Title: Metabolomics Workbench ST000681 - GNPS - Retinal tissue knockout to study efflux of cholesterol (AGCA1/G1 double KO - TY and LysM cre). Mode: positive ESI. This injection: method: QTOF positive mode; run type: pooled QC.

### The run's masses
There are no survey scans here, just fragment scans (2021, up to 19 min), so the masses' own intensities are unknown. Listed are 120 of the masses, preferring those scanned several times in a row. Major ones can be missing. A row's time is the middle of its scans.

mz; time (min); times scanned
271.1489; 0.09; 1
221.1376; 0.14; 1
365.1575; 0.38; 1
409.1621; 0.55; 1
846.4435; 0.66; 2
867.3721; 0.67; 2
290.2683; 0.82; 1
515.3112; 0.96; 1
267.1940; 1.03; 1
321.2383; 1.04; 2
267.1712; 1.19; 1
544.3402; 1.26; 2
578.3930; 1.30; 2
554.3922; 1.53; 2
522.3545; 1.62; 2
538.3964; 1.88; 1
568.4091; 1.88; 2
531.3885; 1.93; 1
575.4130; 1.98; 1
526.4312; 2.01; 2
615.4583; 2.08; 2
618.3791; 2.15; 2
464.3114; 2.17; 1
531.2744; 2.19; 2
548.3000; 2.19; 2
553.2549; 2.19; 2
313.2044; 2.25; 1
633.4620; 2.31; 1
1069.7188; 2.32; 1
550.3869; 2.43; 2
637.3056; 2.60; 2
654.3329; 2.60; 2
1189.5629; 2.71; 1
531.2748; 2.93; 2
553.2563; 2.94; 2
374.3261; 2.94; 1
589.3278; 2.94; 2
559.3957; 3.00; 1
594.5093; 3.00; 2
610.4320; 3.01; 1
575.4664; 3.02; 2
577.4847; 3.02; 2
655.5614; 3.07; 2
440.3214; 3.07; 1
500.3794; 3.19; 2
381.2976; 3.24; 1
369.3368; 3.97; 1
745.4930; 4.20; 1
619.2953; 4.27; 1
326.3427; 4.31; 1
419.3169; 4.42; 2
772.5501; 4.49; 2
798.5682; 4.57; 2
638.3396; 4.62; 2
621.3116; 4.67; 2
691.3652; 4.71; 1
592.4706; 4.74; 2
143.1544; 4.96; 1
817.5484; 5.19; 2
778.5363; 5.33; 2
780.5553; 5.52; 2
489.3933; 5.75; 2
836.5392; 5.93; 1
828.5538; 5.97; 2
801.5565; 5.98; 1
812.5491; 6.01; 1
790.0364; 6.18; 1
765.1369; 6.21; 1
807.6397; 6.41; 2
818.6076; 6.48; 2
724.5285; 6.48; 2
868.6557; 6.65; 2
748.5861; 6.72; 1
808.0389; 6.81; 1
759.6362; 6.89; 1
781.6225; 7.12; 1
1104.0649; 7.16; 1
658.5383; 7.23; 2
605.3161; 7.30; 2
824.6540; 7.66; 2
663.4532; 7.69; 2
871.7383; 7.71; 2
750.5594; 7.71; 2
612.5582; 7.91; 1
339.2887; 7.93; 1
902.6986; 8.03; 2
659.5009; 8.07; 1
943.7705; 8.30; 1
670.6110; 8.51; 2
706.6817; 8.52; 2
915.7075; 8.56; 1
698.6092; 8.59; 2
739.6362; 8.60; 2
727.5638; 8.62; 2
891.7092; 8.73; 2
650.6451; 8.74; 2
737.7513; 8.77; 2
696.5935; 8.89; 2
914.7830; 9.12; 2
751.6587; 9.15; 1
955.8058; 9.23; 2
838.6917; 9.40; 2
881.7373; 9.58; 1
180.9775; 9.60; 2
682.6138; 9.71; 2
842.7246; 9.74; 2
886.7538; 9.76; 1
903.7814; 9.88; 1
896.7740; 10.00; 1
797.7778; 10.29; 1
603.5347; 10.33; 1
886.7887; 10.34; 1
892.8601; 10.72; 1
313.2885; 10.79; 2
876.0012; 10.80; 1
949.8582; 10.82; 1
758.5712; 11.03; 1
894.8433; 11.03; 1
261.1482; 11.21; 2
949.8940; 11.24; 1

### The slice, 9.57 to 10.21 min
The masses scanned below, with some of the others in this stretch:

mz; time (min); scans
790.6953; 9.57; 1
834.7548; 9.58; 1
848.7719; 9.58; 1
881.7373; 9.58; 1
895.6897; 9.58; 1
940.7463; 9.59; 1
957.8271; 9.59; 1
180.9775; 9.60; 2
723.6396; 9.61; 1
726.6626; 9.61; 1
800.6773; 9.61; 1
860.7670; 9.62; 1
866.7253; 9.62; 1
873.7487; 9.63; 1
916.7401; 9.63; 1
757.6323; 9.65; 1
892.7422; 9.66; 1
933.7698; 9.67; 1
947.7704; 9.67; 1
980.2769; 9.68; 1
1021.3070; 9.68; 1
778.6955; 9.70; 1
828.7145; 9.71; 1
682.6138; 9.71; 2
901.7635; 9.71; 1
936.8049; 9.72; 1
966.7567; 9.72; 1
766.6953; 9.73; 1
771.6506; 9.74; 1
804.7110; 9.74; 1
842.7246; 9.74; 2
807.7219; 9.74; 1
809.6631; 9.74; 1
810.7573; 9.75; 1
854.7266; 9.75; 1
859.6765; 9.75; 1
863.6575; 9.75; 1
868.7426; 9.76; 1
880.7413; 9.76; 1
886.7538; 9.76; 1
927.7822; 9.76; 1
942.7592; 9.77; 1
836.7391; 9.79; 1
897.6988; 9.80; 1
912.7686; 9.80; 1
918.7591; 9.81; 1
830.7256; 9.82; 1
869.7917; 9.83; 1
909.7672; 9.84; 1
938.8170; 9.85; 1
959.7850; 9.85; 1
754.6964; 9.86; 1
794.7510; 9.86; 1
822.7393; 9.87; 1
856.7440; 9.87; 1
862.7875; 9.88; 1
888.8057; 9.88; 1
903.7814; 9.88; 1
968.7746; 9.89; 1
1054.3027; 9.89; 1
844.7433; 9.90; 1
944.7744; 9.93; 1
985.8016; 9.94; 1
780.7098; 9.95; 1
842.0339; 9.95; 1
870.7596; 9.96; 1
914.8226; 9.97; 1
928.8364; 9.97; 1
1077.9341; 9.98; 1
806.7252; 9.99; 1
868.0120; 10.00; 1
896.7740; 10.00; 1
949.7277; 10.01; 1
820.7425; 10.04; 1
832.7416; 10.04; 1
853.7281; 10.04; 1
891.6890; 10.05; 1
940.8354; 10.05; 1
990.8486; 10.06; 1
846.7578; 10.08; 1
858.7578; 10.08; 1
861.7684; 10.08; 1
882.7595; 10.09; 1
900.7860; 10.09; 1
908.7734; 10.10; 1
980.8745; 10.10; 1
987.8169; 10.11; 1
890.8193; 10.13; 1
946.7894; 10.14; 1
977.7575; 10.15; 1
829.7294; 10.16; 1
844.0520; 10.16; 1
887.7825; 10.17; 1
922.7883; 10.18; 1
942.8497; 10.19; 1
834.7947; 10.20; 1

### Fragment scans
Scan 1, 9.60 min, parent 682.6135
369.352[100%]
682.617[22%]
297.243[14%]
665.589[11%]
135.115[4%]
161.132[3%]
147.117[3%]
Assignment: Composition C45H80NO3+; not identified further. Likely class: Steroids and steroid derivatives.
Peaks:
- 682.617: precursor
- 665.589: C45H77O3+ (loss of NH3)
- 369.352: C27H45+
- 297.243: C18H33O3+

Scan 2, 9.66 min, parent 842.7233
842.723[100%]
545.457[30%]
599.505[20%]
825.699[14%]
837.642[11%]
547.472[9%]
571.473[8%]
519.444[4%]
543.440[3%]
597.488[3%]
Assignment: [M+NH4]+ of TG 50:5, C53H92O6 (rule-based lipid annotation).
Peaks:
- 842.723: precursor
- 825.699: C53H93O6+ (loss of NH3)
- 599.505: C39H67O4+
- 597.488: C39H65O4+
- 571.473: C37H63O4+
- 547.472: C35H63O4+
- 545.457: C35H61O4+
- 543.440: C35H59O4+
- 519.444: C33H59O4+

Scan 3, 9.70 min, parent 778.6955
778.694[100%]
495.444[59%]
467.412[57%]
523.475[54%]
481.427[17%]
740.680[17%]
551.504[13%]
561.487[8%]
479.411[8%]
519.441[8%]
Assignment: Composition C48H92NO6+; not identified further. Likely class: Glycerolipids.
Peaks:
- 778.694: precursor
- 740.680: C45H90NO6+ (loss of C3H2)
- 561.487: C36H65O4+
- 551.504: C35H67O4+
- 523.475: C33H63O4+
- 519.441: C33H59O4+
- 495.444: C31H59O4+
- 481.427: C30H57O4+
- 479.411: C30H55O4+
- 467.412: C29H55O4+

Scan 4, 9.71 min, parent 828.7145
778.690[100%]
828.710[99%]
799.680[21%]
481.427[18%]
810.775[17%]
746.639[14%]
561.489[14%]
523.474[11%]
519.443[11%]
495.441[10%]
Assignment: Tentative composition C52H94NO6+.
Peaks:
- 828.710: precursor
- 799.680: C51H91O6+ (loss of CH3N)
- 778.690: C48H92NO6+ (loss of C4H2)
- 746.639: C50H84NO3+
- 561.489: C36H65O4+
- 519.443: C33H59O4+
- 495.441: C31H59O4+
- 481.427: C30H57O4+

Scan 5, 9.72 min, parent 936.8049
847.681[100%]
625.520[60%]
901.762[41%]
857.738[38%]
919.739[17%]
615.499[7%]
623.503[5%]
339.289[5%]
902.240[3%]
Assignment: [M+NH4]+ of TG 57:7, C60H102O6 (rule-based lipid annotation).
Peaks:
- 901.762: C60H101O5+ (loss of H2O + NH3)
- 857.738: C58H97O4+
- 625.520: C41H69O4+
- 623.503: C41H67O4+
- 615.499: C39H67O5+
- 339.289: C21H39O3+

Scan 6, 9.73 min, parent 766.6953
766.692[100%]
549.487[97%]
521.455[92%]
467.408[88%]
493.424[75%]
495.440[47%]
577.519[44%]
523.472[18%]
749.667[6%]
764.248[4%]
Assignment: Lipid: TG 44:1 (C47H88O6, [M+NH4]+).
Peaks:
- 766.692: precursor
- 749.667: C47H89O6+ (loss of NH3)
- 577.519: C37H69O4+ (loss of C10H23NO2)
- 549.487: C35H65O4+
- 523.472: C33H63O4+
- 521.455: C33H61O4+
- 495.440: C31H59O4+
- 493.424: C31H57O4+
- 467.408: C29H55O4+

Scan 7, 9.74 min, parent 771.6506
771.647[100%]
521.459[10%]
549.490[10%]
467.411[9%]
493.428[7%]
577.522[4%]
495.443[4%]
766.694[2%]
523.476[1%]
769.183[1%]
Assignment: Appears at about the same time as scan 6, and together they fit one molecule, C47H88O6, as [M+NH4]+ there and [M+Na]+ here. The ion is then C47H88NaO6+.
Peaks:
- 771.647: precursor
- 577.522: C37H69O4+ (loss of C10H19NaO2)
- 549.490: C35H65O4+
- 521.459: C33H61O4+
- 495.443: C31H59O4+
- 493.428: C31H57O4+
- 467.411: C29H55O4+

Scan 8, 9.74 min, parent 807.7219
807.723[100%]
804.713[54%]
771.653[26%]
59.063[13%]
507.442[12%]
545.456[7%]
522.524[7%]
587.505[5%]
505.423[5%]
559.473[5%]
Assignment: Composition C49H95N2O6+; not identified further. Another ion of the same compound would help confirm this.

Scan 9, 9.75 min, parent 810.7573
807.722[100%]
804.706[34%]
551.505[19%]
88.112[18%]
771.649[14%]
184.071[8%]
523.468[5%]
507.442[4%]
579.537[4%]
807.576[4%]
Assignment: Tentative composition C50H100NO6+.

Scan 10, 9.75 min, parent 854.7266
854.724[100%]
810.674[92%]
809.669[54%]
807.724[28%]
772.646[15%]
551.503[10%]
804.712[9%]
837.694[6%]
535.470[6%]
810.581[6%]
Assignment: Tentative composition C54H96NO6+.
Peaks:
- 854.724: precursor
- 837.694: C54H93O6+ (loss of NH3)
- 809.669: C52H89O6+ (loss of C2H7N)
- 804.712: C50H94NO6+ (loss of C4H2)
- 772.646: C48H86NO6+ (loss of C6H10)
- 551.503: C35H67O4+
- 535.470: C34H63O4+

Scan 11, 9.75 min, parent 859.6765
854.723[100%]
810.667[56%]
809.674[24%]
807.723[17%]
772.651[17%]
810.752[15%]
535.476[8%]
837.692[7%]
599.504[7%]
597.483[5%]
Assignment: Tentative composition C54H92NaO6+. Another ion of the same compound would help confirm this.

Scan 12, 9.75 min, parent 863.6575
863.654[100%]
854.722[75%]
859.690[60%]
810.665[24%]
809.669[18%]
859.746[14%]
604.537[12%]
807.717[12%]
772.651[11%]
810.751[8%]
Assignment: Elutes with scan 2, and together they fit one molecule, C53H92O6, as [M+NH4]+ there and [M+K]+ here. The ion is then C53H92KO6+.

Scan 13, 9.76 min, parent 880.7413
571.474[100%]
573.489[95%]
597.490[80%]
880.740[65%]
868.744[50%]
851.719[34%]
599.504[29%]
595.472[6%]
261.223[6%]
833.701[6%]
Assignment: Composition C56H98NO6+; not identified further. Likely class: Glycerolipids.
Peaks:
- 880.740: precursor
- 833.701: C55H93O5+ (loss of CH5NO)
- 599.504: C39H67O4+
- 597.490: C39H65O4+
- 595.472: C39H63O4+
- 571.474: C37H63O4+
- 261.223: C18H29O+

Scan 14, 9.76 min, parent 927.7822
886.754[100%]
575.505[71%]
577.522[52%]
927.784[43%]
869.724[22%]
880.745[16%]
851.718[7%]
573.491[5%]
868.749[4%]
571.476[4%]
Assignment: Tentative composition C57H103N2O7+. Another ion of the same compound would help confirm this.
Peaks:
- 927.784: precursor
- 886.754: C55H100NO7+ (loss of C2H3N)
- 869.724: C55H97O7+ (loss of C2H6N2)
- 575.505: C37H67O4+
- 573.491: C37H65O4+
- 571.476: C37H63O4+

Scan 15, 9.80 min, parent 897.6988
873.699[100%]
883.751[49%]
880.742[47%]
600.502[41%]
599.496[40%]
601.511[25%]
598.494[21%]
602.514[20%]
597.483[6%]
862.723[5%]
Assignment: C57H94NaO6+; most likely C57H94O6 as [M+Na]+. No structure assigned. This scan alone may not settle the call.
Peaks:
- 601.511: C37H70NaO4+
- 599.496: C37H68NaO4+

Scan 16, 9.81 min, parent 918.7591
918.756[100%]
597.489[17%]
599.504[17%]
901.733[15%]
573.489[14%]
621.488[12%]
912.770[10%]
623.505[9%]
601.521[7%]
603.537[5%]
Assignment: Composition C59H100NO6+; not identified further. Likely class: Glycerolipids.
Peaks:
- 918.756: precursor
- 901.733: C59H97O6+ (loss of NH3)
- 623.505: C41H67O4+
- 621.488: C41H65O4+
- 599.504: C39H67O4+
- 597.489: C39H65O4+
- 573.489: C37H65O4+

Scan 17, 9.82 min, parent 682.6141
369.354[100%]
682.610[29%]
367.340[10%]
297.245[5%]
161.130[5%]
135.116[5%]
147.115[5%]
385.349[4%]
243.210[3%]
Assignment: [M+NH4]+ of CE 18:2;O, C45H76O3.
Peaks:
- 682.610: precursor
- 385.349: C27H45O+
- 369.354: C27H45+
- 147.115: C11H15+
- 135.116: C10H15+

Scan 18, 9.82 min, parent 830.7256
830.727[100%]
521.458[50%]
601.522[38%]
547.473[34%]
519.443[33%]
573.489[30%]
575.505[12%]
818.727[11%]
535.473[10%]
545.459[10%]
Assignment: Composition C52H96NO6+; not identified further.
Peaks:
- 830.727: precursor
- 601.522: C39H69O4+
- 575.505: C37H67O4+
- 573.489: C37H65O4+
- 547.473: C35H63O4+
- 545.459: C35H61O4+
- 535.473: C34H63O4+
- 521.458: C33H61O4+
- 519.443: C33H59O4+

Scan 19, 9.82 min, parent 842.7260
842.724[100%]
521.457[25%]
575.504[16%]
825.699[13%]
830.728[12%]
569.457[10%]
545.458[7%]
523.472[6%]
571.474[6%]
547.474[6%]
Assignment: Composition C53H96NO6+; not identified further. Likely class: Glycerolipids.
Peaks:
- 842.724: precursor
- 825.699: C53H93O6+ (loss of NH3)
- 575.504: C37H67O4+
- 571.474: C37H63O4+
- 569.457: C37H61O4+
- 547.474: C35H63O4+
- 545.458: C35H61O4+
- 523.472: C33H63O4+
- 521.457: C33H61O4+

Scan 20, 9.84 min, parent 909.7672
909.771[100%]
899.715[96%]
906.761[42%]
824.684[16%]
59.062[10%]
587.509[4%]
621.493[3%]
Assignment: Tentative composition C57H101N2O6+. Another ion of the same compound would help confirm this. Much of the strong signal is not assigned to this ion.

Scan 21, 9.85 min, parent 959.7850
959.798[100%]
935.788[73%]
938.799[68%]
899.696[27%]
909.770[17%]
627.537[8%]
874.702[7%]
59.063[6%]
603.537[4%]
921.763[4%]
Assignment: Composition C61H103N2O6+; not identified further. Another ion of the same compound would help confirm this.

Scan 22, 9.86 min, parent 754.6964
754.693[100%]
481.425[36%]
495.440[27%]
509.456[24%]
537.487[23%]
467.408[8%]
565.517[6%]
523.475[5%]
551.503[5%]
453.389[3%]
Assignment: Lipid: TG 43:0 (C46H88O6, [M+NH4]+).
Peaks:
- 754.693: precursor
- 565.517: C36H69O4+ (loss of C10H23NO2)
- 551.503: C35H67O4+
- 537.487: C34H65O4+
- 523.475: C33H63O4+
- 509.456: C32H61O4+
- 495.440: C31H59O4+
- 481.425: C30H57O4+
- 467.408: C29H55O4+

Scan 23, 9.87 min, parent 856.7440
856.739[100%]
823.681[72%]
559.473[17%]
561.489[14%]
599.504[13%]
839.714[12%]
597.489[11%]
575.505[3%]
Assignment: Level 3: TG 51:5 | C54H94O6 | [M+NH4]+.
Peaks:
- 856.739: precursor
- 839.714: C54H95O6+ (loss of NH3)
- 599.504: C39H67O4+
- 597.489: C39H65O4+
- 561.489: C36H65O4+
- 559.473: C36H63O4+

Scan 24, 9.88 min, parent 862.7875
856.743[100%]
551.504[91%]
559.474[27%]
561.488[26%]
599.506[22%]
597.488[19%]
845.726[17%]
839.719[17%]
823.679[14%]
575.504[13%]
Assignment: Composition C54H104NO6+; not identified further.

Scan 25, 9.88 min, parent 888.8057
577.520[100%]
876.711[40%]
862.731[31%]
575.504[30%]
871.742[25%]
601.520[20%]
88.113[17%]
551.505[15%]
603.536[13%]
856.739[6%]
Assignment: Composition C56H106NO6+; not identified further.
Peaks:
- 603.536: C39H71O4+
- 601.520: C39H69O4+
- 577.520: C37H69O4+
- 575.504: C37H67O4+
- 551.505: C35H67O4+

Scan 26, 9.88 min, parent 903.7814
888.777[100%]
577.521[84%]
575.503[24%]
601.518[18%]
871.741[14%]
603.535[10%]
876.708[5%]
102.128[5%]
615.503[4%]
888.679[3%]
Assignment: Tentative composition C60H103O5+.
Peaks:
- 603.535: C39H71O4+
- 601.518: C39H69O4+
- 577.521: C37H69O4+
- 575.503: C37H67O4+

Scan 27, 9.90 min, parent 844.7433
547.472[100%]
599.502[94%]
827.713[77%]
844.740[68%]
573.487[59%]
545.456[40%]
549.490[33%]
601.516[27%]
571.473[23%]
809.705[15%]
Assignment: Level 3: TG 50:4 | C53H94O6 | [M+NH4]+.
Peaks:
- 844.740: precursor
- 827.713: C53H95O6+ (loss of NH3)
- 809.705: C53H93O5+ (loss of H2O + NH3)
- 601.516: C39H69O4+
- 599.502: C39H67O4+
- 573.487: C37H65O4+
- 571.473: C37H63O4+
- 549.490: C35H65O4+
- 547.472: C35H63O4+
- 545.456: C35H61O4+

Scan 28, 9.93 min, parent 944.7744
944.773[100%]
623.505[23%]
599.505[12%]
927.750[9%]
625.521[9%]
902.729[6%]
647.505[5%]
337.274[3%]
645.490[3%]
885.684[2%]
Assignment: Composition C61H102NO6+; not identified further. Likely class: Glycerolipids.
Peaks:
- 944.773: precursor
- 927.750: C61H99O6+ (loss of NH3)
- 902.729: C58H96NO6+ (loss of C3H6)
- 647.505: C43H67O4+
- 645.490: C43H65O4+
- 337.274: C21H37O3+

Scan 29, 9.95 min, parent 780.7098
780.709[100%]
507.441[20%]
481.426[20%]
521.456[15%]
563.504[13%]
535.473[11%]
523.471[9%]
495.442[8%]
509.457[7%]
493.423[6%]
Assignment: Lipid: TG 45:1 (C48H90O6, [M+NH4]+).
Peaks:
- 780.709: precursor
- 563.504: C36H67O4+
- 535.473: C34H63O4+
- 523.471: C33H63O4+
- 521.456: C33H61O4+
- 509.457: C32H61O4+
- 507.441: C32H59O4+
- 495.442: C31H59O4+
- 493.423: C31H57O4+
- 481.426: C30H57O4+

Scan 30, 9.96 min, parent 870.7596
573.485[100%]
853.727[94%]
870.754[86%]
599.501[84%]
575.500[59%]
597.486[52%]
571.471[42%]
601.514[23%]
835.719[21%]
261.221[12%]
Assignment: Level 3: TG 52:5 | C55H96O6 | [M+NH4]+.
Peaks:
- 870.754: precursor
- 853.727: C55H97O6+ (loss of NH3)
- 835.719: C55H95O5+ (loss of H2O + NH3)
- 601.514: C39H69O4+
- 599.501: C39H67O4+
- 597.486: C39H65O4+
- 575.500: C37H67O4+
- 573.485: C37H65O4+
- 571.471: C37H63O4+
- 261.221: C18H29O+

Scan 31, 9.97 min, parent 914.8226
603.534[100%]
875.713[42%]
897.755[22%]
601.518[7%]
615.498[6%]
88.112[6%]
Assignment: C58H108NO6+; most likely C58H104O6 as [M+NH4]+. No structure assigned. Likely class: Glycerolipids.
Peaks:
- 615.498: C39H67O5+
- 603.534: C39H71O4+
- 601.518: C39H69O4+

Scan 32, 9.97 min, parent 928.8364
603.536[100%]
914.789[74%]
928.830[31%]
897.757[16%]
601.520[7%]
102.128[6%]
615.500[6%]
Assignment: C59H110NO6+; most likely C59H106O6 as [M+NH4]+. No structure assigned. Likely class: Glycerolipids.
Peaks:
- 928.830: precursor
- 615.500: C39H67O5+
- 603.536: C39H71O4+
- 601.520: C39H69O4+

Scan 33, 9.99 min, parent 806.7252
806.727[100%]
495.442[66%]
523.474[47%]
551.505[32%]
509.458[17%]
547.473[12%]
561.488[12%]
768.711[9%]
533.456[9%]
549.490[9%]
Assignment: Level 3: TG 47:2 | C50H92O6 | [M+NH4]+. Sum composition; the individual chains are not resolved.
Peaks:
- 806.727: precursor
- 768.711: C47H94NO6+ (loss of C3H2)
- 561.488: C36H65O4+
- 551.505: C35H67O4+
- 549.490: C35H65O4+
- 547.473: C35H63O4+
- 533.456: C34H61O4+
- 523.474: C33H63O4+
- 509.458: C32H61O4+
- 495.442: C31H59O4+

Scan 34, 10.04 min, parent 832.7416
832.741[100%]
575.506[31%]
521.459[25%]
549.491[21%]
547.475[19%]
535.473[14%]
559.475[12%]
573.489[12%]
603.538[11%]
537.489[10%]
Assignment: Level 3: TG 49:3 | C52H94O6 | [M+NH4]+. Only the total of carbons and double bonds is known.
Peaks:
- 832.741: precursor
- 603.538: C39H71O4+
- 575.506: C37H67O4+
- 573.489: C37H65O4+
- 559.475: C36H63O4+
- 549.491: C35H65O4+
- 547.475: C35H63O4+
- 537.489: C34H65O4+
- 535.473: C34H63O4+
- 521.459: C33H61O4+

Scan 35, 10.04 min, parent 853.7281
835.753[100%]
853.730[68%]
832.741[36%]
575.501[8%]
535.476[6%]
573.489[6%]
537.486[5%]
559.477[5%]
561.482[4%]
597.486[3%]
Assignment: Tentative composition C55H97O6+. Another ion of the same compound would help confirm this. Much of the strong signal is not assigned to this ion.

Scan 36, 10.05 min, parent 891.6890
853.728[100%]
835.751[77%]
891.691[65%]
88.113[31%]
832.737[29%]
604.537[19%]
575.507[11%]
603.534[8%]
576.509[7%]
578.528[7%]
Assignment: Tentative composition C55H96KO6+. Another ion of the same compound would help confirm this. Much of the strong signal is not assigned to this ion.

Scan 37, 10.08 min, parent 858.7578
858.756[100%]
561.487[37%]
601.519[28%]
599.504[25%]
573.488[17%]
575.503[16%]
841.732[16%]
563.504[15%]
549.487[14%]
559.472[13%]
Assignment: triacylglycerol; TG 51:4; C54H96O6; [M+NH4]+.
Peaks:
- 858.756: precursor
- 841.732: C54H97O6+ (loss of NH3)
- 601.519: C39H69O4+
- 599.504: C39H67O4+
- 575.503: C37H67O4+
- 573.488: C37H65O4+
- 563.504: C36H67O4+
- 561.487: C36H65O4+
- 559.472: C36H63O4+
- 549.487: C35H65O4+

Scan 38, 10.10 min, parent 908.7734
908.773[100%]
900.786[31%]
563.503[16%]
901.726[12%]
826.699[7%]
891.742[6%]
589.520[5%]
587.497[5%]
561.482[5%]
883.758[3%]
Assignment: Composition C58H102NO6+; not identified further.

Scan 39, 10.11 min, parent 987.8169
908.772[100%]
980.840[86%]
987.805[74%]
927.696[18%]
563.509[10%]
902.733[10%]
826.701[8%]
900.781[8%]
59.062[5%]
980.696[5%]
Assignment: Tentative composition C63H107N2O6+. Another ion of the same compound would help confirm this.
Peaks:
- 987.805: precursor
- 908.772: C58H102NO6+ (loss of C5H5N)
- 902.733: C62H96NO3+
- 900.781: C60H102NO4+ (loss of C3H5NO2)
- 826.701: C56H92NO3+ (loss of C7H15NO3)
- 563.509: C35H67N2O3+

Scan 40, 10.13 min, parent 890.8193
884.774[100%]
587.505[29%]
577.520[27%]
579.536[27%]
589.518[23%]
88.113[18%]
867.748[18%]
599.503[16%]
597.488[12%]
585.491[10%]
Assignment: Composition C56H108NO6+; not identified further. This scan alone may not settle the call.

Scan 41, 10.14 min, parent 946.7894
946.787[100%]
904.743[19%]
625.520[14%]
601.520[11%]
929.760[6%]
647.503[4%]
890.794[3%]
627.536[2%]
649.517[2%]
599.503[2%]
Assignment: Tentative composition C61H104NO6+. This scan alone may not settle the call.
Peaks:
- 946.787: precursor
- 929.760: C61H101O6+ (loss of NH3)
- 904.743: C58H98NO6+ (loss of C3H6)
- 890.794: C59H104NO4+ (loss of C2O2)
- 649.517: C43H69O4+
- 647.503: C43H67O4+
- 627.536: C41H71O4+
- 625.520: C41H69O4+
- 601.520: C39H69O4+
- 599.503: C39H67O4+

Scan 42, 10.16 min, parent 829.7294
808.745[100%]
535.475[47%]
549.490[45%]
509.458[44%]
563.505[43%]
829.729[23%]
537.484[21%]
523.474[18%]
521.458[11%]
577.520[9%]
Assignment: Tentative composition C53H97O6+.
Peaks:
- 829.729: precursor
- 577.520: C37H69O4+
- 563.505: C36H67O4+
- 549.490: C35H65O4+
- 537.484: C34H65O4+
- 535.475: C34H63O4+
- 523.474: C33H63O4+
- 521.458: C33H61O4+
- 509.458: C32H61O4+

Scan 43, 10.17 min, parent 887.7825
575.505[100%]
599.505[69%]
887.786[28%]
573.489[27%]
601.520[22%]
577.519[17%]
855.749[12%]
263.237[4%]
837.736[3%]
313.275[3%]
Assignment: Composition C55H103N2O6+; not identified further. Another ion of the same compound would help confirm this.
Peaks:
- 887.786: precursor
- 855.749: C54H99N2O5+ (loss of CH4O)
- 601.520: C39H69O4+
- 599.505: C39H67O4+
- 577.519: C37H69O4+
- 575.505: C37H67O4+
- 573.489: C37H65O4+
- 263.237: C18H31O+

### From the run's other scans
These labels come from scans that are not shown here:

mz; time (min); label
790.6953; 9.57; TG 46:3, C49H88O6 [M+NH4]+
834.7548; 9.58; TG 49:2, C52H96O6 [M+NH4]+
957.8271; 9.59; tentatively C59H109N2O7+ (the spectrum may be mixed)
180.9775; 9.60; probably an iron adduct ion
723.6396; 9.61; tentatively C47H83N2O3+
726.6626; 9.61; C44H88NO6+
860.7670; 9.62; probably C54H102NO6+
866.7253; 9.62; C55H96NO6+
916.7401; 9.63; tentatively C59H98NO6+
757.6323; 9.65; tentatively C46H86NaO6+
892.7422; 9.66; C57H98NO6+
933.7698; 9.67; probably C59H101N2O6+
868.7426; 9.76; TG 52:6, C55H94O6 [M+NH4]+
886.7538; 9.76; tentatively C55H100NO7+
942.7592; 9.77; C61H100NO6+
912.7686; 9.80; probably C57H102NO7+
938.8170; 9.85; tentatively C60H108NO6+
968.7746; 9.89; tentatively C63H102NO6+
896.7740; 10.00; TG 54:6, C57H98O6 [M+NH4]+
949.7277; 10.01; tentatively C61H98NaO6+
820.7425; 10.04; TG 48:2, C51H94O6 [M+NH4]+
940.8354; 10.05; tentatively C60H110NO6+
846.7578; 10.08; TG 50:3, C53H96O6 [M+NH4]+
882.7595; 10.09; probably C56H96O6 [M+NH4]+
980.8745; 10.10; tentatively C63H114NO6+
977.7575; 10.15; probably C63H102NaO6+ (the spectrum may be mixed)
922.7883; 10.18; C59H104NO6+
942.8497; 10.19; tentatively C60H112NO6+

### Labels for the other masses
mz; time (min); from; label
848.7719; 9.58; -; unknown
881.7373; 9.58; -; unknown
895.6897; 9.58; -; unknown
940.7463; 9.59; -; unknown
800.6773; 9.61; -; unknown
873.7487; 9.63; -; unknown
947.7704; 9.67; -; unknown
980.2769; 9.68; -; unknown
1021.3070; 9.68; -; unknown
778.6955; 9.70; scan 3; C48H92NO6+
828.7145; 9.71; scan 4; tentatively C52H94NO6+
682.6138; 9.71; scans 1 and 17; CE 18:2;O, C45H76O3 [M+NH4]+
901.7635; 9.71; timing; probably [M+H-H2O]+ of the molecule that gives 936.8049 (TG 57:7)
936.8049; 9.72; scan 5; TG 57:7, C60H102O6 [M+NH4]+
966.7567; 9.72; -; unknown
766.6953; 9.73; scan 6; TG 44:1, C47H88O6 [M+NH4]+
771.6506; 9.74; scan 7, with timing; probably [M+Na]+ of the molecule that gives 766.6953 (TG 44:1)
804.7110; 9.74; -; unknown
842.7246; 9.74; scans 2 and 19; TG 50:5, C53H92O6 [M+NH4]+
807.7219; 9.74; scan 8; probably C49H95N2O6+
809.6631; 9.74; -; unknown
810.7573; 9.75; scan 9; tentatively C50H100NO6+
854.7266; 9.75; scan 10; tentatively C54H96NO6+
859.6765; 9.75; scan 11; tentatively C54H92NaO6+
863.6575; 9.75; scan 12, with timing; probably [M+K]+ of the molecule that gives 842.7246 (TG 50:5)
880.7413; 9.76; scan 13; C56H98NO6+
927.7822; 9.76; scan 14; tentatively C57H103N2O7+
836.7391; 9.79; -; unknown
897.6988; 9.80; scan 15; probably C57H94O6 [M+Na]+
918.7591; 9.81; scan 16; C59H100NO6+
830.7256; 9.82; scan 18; C52H96NO6+
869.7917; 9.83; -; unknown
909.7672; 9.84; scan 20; tentatively C57H101N2O6+ (the spectrum may be mixed)
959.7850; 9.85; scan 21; probably C61H103N2O6+
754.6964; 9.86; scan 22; TG 43:0, C46H88O6 [M+NH4]+
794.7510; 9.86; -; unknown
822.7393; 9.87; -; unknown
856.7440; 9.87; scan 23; TG 51:5, C54H94O6 [M+NH4]+
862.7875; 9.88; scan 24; probably C54H104NO6+
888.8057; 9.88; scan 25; C56H106NO6+
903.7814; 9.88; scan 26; tentatively C60H103O5+
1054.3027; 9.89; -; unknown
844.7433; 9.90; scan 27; TG 50:4, C53H94O6 [M+NH4]+
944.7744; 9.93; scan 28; C61H102NO6+
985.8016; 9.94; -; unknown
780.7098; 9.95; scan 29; TG 45:1, C48H90O6 [M+NH4]+
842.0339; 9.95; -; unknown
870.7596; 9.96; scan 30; TG 52:5, C55H96O6 [M+NH4]+
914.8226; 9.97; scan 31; probably C58H104O6 [M+NH4]+
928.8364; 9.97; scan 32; probably C59H106O6 [M+NH4]+
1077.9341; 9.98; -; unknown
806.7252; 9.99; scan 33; TG 47:2, C50H92O6 [M+NH4]+
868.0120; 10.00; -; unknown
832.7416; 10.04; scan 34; TG 49:3, C52H94O6 [M+NH4]+
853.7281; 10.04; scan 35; tentatively C55H97O6+ (the spectrum may be mixed)
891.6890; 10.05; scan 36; tentatively C55H96KO6+ (the spectrum may be mixed)
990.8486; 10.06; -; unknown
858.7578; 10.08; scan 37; TG 51:4, C54H96O6 [M+NH4]+
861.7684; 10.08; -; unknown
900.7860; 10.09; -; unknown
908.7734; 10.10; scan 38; probably C58H102NO6+
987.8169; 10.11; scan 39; tentatively C63H107N2O6+
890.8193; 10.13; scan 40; probably C56H108NO6+
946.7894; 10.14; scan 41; tentatively C61H104NO6+
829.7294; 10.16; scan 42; tentatively C53H97O6+
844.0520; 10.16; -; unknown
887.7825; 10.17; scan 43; probably C55H103N2O6+
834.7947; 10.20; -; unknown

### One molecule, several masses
- At 9.72 min, 2 masses probably come from one molecule, TG 57:7 (C60H102O6): 936.8049 [M+NH4]+ and 901.7635 [M+H-H2O]+.
- At 9.73 min, 2 masses probably come from one molecule, TG 44:1 (C47H88O6): 766.6953 [M+NH4]+ and 771.6506 [M+Na]+.
- At 9.74 min, 2 masses probably come from one molecule, TG 50:5 (C53H92O6): 842.7246 [M+NH4]+ and 863.6575 [M+K]+.